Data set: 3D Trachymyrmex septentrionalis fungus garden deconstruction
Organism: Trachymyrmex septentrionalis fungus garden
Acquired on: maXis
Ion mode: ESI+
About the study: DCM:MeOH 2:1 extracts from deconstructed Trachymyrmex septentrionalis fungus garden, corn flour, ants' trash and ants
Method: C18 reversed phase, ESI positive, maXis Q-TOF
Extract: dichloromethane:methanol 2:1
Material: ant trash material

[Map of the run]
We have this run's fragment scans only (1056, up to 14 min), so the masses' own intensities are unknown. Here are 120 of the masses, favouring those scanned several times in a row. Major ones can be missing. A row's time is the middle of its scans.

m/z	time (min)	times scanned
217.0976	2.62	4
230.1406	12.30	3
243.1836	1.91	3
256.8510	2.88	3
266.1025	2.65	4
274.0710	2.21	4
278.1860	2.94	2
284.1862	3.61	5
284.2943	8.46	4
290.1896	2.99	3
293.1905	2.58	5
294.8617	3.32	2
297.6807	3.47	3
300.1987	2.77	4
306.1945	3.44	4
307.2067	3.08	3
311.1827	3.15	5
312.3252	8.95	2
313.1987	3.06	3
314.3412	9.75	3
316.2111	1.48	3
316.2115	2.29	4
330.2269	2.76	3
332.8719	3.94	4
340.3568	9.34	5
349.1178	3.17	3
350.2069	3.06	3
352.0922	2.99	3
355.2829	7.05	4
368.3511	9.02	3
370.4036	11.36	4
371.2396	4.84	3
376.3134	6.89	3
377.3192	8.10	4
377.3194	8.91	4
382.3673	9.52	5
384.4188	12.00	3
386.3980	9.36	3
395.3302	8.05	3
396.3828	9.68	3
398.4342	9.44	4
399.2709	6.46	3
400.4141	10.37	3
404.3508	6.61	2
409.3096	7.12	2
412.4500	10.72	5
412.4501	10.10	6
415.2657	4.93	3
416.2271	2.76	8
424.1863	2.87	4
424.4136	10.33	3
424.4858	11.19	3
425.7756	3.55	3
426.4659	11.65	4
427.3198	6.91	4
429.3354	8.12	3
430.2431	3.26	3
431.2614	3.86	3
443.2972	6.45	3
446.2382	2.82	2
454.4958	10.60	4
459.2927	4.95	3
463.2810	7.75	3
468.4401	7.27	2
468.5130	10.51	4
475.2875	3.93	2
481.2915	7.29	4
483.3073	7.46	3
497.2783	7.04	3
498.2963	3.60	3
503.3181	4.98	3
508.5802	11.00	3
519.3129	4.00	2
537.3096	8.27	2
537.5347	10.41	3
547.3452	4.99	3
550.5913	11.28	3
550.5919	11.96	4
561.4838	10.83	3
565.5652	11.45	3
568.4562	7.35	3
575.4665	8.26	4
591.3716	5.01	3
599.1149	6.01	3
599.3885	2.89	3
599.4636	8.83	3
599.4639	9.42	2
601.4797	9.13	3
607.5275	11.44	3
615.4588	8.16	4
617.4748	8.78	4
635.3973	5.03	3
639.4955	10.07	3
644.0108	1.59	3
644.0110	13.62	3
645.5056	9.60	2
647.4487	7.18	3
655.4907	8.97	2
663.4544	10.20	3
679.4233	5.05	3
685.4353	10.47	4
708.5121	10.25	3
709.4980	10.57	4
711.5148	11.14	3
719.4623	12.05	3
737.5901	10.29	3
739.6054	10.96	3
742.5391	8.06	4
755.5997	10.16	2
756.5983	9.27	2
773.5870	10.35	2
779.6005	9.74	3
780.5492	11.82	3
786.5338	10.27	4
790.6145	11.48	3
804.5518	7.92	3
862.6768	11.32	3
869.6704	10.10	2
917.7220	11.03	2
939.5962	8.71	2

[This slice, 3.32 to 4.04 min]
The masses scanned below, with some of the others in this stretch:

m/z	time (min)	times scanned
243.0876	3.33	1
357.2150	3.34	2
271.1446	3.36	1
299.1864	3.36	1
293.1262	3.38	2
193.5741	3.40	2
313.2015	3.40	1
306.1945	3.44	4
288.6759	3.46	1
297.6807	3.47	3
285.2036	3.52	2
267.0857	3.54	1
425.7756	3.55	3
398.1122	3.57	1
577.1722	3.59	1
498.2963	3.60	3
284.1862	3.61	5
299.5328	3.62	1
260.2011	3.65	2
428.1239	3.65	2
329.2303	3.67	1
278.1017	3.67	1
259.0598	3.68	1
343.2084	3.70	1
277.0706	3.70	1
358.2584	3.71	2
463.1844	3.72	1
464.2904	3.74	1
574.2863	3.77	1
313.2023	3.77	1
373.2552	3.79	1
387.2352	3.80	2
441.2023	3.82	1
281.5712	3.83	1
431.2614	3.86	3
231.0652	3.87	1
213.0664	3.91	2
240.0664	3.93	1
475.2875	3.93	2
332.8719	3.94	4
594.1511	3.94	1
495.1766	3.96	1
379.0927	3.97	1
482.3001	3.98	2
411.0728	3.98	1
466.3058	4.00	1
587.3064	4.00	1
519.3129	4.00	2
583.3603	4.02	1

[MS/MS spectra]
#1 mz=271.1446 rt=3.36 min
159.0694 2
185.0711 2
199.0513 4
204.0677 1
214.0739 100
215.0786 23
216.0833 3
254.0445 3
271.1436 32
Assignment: Putatively Quinolactacin A (C16H18N2O2, [M+H]+): CCC(C)C1NC(=O)c2c1n(C)c1ccccc1c2=O.
Fragment ions:
- 271.1436: C16H19N2O2+ precursor
- 214.0739: C12H10N2O2+•
- 199.0513: C11H7N2O2+
- 185.0711: C11H9N2O+

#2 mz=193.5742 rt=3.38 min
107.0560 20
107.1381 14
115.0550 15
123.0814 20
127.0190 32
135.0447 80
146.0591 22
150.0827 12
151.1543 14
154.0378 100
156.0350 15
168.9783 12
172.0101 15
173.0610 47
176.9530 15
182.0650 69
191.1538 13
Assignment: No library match. Formula: undetermined.

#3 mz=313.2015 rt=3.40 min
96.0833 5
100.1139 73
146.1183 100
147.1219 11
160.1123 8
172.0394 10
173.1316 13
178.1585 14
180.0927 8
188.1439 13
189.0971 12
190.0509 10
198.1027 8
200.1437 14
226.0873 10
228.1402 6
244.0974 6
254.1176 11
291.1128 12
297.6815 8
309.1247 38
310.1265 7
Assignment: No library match. Formula: undetermined. Fragments with one fitting formula: 160.1123 C11H14N+, 146.1183 C7H16NO2+.

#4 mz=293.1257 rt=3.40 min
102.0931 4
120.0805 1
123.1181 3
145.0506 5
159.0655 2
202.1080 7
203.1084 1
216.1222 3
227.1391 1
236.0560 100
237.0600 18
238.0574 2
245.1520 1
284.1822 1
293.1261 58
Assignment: Elutes with scan 1, and the two masses fit one molecule, C16H18N2O2, as [M+H]+ there and [M+Na]+ here. Tentatively Quinolactacin A, CCC(C)C1N=C(O)c2c1n(C)c1ccccc1c2=O (C16H18N2O2, [M+Na]+). (p = 0.60).
Candidates for C16H18N2O2 [M+Na]+, with the chance of each:
- Quinolactacin A, CCC(C)C1N=C(O)c2c1n(C)c1ccccc1c2=O: 0.60
- Quinolactacin E, CC(C)CC1NC(=O)c2c1n(C)c1ccccc1c2=O: 0.14
- not listed: 0.26
Fragment ions:
- 293.1261: C16H18N2NaO2+ precursor
- 236.0560: C12H9N2NaO2+•

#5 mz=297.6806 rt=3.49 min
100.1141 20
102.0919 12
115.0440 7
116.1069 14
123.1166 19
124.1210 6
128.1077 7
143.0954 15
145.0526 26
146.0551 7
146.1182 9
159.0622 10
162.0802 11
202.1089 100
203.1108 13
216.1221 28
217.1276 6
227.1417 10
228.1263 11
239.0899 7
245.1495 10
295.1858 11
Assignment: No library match. Formula: undetermined.

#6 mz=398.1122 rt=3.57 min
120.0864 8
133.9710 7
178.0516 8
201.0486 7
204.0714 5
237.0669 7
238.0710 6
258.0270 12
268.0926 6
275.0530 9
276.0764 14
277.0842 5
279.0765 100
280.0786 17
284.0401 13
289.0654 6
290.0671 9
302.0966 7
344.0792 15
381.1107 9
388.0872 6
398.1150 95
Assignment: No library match. Formula: undetermined.

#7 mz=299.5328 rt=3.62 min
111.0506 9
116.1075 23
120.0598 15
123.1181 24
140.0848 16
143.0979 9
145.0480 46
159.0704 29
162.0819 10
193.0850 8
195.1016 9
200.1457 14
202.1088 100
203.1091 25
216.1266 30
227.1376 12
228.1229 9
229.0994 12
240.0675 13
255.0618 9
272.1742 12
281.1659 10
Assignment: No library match. Formula: undetermined.

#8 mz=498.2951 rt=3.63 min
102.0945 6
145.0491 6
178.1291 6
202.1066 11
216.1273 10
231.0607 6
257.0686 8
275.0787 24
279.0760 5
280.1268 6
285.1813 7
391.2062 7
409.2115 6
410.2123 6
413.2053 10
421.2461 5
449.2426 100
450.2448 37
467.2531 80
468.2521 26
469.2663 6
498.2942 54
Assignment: Best ion formula, uncertain: C28H40N3O5+. (p = 0.61).
Fragment ions:
- 498.2942: C28H40N3O5+ precursor
- 468.2521: C26H34N3O5+
- 467.2531: C27H35N2O5+
- 449.2426: C27H33N2O4+
- 409.2115: C24H29N2O4+
- 285.1813: C14H25N2O4+
- 275.0787: C14H13NO5+•
- 202.1066: C9H16NO4+
- 145.0491: C6H9O4+

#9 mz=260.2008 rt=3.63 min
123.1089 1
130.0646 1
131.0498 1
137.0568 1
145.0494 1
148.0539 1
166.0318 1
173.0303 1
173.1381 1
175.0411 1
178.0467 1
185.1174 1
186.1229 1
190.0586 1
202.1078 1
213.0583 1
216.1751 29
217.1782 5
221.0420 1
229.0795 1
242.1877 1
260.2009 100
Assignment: Likely formula C17H25NO ([M+H]+, ion C17H26NO+). A better scan would help confirm this. (p = 0.84).
Fragment ions:
- 260.2009: C17H26NO+ precursor
- 216.1751: C15H22N+

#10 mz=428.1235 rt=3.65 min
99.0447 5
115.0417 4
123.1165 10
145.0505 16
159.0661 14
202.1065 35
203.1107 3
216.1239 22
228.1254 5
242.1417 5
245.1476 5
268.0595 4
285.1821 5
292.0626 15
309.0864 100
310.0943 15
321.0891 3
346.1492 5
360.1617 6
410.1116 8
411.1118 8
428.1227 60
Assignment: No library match. Formula: undetermined. Fragments with one fitting formula: 123.1165 C9H15+.

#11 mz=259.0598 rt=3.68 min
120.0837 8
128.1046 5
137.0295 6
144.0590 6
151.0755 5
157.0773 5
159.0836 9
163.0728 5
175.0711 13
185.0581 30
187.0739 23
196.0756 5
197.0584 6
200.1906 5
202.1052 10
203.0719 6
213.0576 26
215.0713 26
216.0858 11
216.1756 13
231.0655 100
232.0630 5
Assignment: Likely formula C14H10O5 ([M+H]+, ion C14H11O5+).

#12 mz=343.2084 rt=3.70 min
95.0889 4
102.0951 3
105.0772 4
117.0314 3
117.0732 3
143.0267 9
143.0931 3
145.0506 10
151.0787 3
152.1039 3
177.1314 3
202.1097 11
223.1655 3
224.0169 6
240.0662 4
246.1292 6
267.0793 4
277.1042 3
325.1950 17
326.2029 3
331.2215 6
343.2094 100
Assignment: Ion formula C16H32NaO6+; adduct and structure open. A better scan would help confirm this.

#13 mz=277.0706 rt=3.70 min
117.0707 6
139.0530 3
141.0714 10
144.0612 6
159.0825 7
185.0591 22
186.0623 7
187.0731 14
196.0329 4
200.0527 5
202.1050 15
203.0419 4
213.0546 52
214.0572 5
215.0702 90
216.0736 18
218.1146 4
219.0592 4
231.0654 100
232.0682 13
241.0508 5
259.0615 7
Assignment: Likely formula C14H12O6 ([M+H]+, ion C14H13O6+). (p = 0.84).
Fragment ions:
- 259.0615: C14H11O5+
- 241.0508: C14H9O4+
- 231.0654: C13H11O4+
- 215.0702: C13H11O3+
- 213.0546: C13H9O3+
- 185.0591: C12H9O2+
- 117.0707: C9H9+

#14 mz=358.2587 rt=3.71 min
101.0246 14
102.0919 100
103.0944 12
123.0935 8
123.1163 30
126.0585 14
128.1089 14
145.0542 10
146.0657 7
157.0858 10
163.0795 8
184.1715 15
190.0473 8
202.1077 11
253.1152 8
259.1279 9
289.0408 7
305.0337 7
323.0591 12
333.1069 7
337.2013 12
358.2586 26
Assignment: Best ion formula, uncertain: C19H36NO5+. (p = 0.63).
Fragment ions:
- 358.2586: C19H36NO5+ precursor
- 202.1077: C9H16NO4+
- 157.0858: C8H13O3+
- 123.1163: C9H15+
- 102.0919: C5H12NO+
- 101.0246: C4H5O3+

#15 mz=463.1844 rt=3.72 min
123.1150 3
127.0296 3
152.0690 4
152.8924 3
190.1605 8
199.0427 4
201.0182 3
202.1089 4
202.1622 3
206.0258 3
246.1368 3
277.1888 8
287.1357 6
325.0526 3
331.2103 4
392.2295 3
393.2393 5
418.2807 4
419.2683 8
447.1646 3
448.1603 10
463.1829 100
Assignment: [M+Na]+ of C24H28N2O6; a weak lead is Diferuloyl putrescine, COc1cc(C=CC(=O)NCCCCNC(=O)C=Cc2ccc(O)c(OC)c2)ccc1O or something close to it. This ion alone may not settle the call. (p = 0.66).
Fragment ions:
- 463.1829: C24H28N2NaO6+ precursor
- 448.1603: C23H25N2NaO6+•
- 447.1646: C24H26NNaO6+•
- 287.1357: C14H20N2NaO3+
- 202.1089: C9H16NO4+
- 190.1605: C13H20N+
- 152.0690: C6H11NNaO2+

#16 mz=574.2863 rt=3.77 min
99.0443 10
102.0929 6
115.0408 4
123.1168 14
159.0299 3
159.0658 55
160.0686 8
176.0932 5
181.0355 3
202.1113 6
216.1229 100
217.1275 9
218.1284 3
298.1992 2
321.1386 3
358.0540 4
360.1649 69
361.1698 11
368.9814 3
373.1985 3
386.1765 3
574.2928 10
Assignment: Best ion formula, uncertain: C27H44NO12+. (p = 0.78).
Fragment ions:
- 574.2928: C27H44NO12+ precursor
- 360.1649: C16H26NO8+
- 216.1229: C10H18NO4+
- 176.0932: C7H14NO4+
- 159.0658: C7H11O4+
- 123.1168: C9H15+
- 99.0443: C5H7O2+

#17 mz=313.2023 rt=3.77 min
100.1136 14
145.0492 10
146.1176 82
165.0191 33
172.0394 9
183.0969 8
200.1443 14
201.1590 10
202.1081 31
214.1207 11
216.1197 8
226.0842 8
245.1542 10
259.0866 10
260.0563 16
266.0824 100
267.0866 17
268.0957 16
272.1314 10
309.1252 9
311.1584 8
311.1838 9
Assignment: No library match. Formula: undetermined.

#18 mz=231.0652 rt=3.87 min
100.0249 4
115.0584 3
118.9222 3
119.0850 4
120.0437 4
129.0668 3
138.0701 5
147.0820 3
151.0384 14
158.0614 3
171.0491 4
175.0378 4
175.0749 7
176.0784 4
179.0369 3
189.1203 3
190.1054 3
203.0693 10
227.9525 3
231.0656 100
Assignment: Best ion formula, uncertain: C13H11O4+.

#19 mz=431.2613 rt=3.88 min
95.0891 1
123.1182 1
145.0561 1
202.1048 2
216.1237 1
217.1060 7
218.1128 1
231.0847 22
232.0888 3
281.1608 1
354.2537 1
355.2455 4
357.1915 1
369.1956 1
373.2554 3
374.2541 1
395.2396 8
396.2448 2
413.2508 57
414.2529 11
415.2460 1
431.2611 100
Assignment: Likely formula C20H40O8 ([M+Na]+, ion C20H40NaO8+). A better scan would help confirm this. (p = 0.90).
Fragment ions:
- 431.2611: C20H40NaO8+ precursor
- 413.2508: C20H38NaO7+
- 373.2554: C18H38NaO6+
- 355.2455: C18H36NaO5+
- 231.0847: C8H16NaO6+
- 217.1060: C8H18NaO5+

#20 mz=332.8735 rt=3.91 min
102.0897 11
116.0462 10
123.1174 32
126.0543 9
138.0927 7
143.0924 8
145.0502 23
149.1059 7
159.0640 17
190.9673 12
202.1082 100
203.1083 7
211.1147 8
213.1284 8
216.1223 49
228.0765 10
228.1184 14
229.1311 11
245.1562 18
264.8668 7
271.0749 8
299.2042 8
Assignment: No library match. Formula: undetermined. Fragments with one fitting formula: 123.1174 C9H15+.

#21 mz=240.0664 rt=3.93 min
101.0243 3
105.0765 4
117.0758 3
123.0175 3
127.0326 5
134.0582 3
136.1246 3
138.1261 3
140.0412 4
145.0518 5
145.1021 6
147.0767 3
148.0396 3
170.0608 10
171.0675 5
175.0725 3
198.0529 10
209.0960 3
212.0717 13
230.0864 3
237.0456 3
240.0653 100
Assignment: Best ion formula, uncertain: C14H10NO3+. A better scan would help confirm this.

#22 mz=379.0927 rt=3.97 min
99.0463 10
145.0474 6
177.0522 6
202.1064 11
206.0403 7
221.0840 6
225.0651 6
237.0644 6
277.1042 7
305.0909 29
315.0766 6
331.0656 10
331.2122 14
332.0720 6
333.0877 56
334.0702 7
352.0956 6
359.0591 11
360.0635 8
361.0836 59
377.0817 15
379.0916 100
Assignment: Best ion formula, uncertain: C20H15N2O6+.

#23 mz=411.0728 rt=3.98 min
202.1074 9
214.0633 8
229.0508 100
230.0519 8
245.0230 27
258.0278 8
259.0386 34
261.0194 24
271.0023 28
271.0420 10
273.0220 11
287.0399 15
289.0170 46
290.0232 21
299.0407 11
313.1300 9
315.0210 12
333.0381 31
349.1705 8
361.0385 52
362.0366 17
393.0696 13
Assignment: [M+H]+ of C18H18O9S; a weak lead is COC(=O)C1(O)c2c(oc3cc(C)cc(O)c3c2=O)CC1SCC(O)C(=O)O or something close to it. (p = 0.51). Likely class: Benzopyrans.
Candidates for C18H18O9S [M+H]+, with the chance of each:
- COC(=O)C1(O)c2c(oc3cc(C)cc(O)c3c2=O)CC1SCC(O)C(=O)O: 0.21
- not listed: 0.79
Fragment ions:
- 361.0385: C17H13O7S+
- 299.0407: C12H11O9+
- 289.0170: C14H9O5S+
- 273.0220: C14H9O4S+
- 271.0420: C15H11O3S+
- 229.0508: C13H9O4+

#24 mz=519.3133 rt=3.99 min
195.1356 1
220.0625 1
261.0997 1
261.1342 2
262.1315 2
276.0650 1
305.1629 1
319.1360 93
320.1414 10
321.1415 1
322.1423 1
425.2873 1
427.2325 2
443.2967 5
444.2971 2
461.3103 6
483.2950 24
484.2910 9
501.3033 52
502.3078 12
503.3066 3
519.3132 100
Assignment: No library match. Formula: undetermined. Losses from the precursor: H2O to 501.3033, 2 H2O to 483.2950.

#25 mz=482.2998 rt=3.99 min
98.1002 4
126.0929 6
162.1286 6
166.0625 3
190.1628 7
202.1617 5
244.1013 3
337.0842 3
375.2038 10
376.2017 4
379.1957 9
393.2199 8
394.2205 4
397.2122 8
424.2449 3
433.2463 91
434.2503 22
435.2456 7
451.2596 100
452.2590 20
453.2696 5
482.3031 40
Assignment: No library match. Formula: undetermined. Losses from the precursor: CH5N to 451.2596. Fragments with one fitting formula: 162.1286 C11H16N+.

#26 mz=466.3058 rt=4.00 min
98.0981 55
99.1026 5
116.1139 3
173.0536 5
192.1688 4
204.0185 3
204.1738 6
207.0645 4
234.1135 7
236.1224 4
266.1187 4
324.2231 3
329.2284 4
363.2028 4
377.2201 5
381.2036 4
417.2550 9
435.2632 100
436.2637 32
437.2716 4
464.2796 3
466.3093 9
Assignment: Likely formula C28H39N3O3 ([M+H]+, ion C28H40N3O3+). (p = 0.75).
Candidates for C28H39N3O3 [M+H]+, with the chance of each:
- Deoxycitrinadin B, CNC12CN3C(C)CCCC3CC1C(C)(C)C1(C2)C(=O)Nc2c(C(=O)C3OC3(C)C)cccc21: 0.51
- CNC12CN3C(C)CC(O)CC3CC1(O)C(C)(C)C1(C2)C(=O)Nc2c(C#CC(C)C)cccc21: 0.04
- not listed: 0.45
Fragment ions:
- 466.3093: C28H40N3O3+ precursor
- 435.2632: C27H35N2O3+
- 417.2550: C27H33N2O2+
- 329.2284: C25H29+
- 234.1135: C13H16NO3+
- 204.1738: C14H22N+

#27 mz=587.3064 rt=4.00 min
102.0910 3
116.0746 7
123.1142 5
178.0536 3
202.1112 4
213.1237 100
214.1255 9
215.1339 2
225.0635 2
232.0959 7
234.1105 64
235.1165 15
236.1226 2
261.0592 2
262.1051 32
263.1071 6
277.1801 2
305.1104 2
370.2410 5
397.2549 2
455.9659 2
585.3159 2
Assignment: Likely formula C30H42N4O8 ([M+H]+, ion C30H43N4O8+). This ion alone may not settle the call. (p = 0.79).
Fragment ions:
- 262.1051: C9H16N3O6+
- 213.1237: C10H17N2O3+

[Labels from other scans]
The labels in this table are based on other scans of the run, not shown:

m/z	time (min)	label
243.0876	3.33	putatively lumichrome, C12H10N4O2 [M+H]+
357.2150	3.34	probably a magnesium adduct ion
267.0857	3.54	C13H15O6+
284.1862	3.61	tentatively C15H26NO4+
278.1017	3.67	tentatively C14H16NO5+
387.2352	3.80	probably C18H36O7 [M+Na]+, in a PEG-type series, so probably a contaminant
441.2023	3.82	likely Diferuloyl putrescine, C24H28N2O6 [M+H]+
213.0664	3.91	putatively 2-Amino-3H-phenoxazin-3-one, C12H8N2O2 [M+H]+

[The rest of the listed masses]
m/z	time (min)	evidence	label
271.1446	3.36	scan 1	putatively Quinolactacin A, C16H18N2O2 [M+H]+
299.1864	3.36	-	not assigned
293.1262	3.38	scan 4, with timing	probably [M+Na]+ of the molecule that gives 271.1446 (putatively Quinolactacin A)
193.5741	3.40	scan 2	not assigned
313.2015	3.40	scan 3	not assigned
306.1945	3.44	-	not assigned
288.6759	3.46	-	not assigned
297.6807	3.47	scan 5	not assigned
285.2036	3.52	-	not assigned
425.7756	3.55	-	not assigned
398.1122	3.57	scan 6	not assigned
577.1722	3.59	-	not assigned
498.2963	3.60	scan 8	tentatively C28H40N3O5+
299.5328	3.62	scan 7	not assigned
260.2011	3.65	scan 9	probably C17H25NO [M+H]+
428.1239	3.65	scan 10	not assigned
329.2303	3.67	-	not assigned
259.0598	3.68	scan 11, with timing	probably [M+H-H2O]+ of the molecule that gives 277.0706 (C14H12O6)
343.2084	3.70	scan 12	probably C16H32NaO6+, in a PEG-type series, so probably a contaminant
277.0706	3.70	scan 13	probably C14H12O6 [M+H]+
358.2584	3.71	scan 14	tentatively C19H36NO5+
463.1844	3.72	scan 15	tentatively Diferuloyl putrescine or an isomer, C24H28N2O6 [M+Na]+
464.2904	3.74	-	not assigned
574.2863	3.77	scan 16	tentatively C27H44NO12+
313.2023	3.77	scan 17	not assigned
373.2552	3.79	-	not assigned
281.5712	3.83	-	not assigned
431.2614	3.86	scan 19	probably C20H40O8 [M+Na]+, in a PEG-type series, so probably a contaminant
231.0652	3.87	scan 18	tentatively C13H11O4+
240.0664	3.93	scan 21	tentatively C14H10NO3+
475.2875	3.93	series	probably a PEG-type polymer or detergent, in a series with steps of C2H4O
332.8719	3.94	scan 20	not assigned
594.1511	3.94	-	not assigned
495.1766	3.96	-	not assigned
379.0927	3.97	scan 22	tentatively C20H15N2O6+
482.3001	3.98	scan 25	not assigned
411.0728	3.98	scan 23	tentatively COC(=O)C1(O)c2c(oc3cc(C)cc(O)c3c2=O)CC1SCC(O)C(=O)O or an isomer, C18H18O9S [M+H]+
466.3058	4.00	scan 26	probably C28H39N3O3 [M+H]+
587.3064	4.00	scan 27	probably C30H42N4O8 [M+H]+
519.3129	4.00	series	probably a PEG-type polymer or detergent, in a series with steps of C2H4O
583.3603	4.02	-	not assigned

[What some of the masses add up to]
- At 3.36 min, 2 masses probably come from one molecule, putatively Quinolactacin A (C16H18N2O2): 271.1446 [M+H]+ and 293.1262 [M+Na]+.
- At 3.70 min, 2 masses probably come from one molecule, C14H12O6: 277.0706 [M+H]+ and 259.0598 [M+H-H2O]+.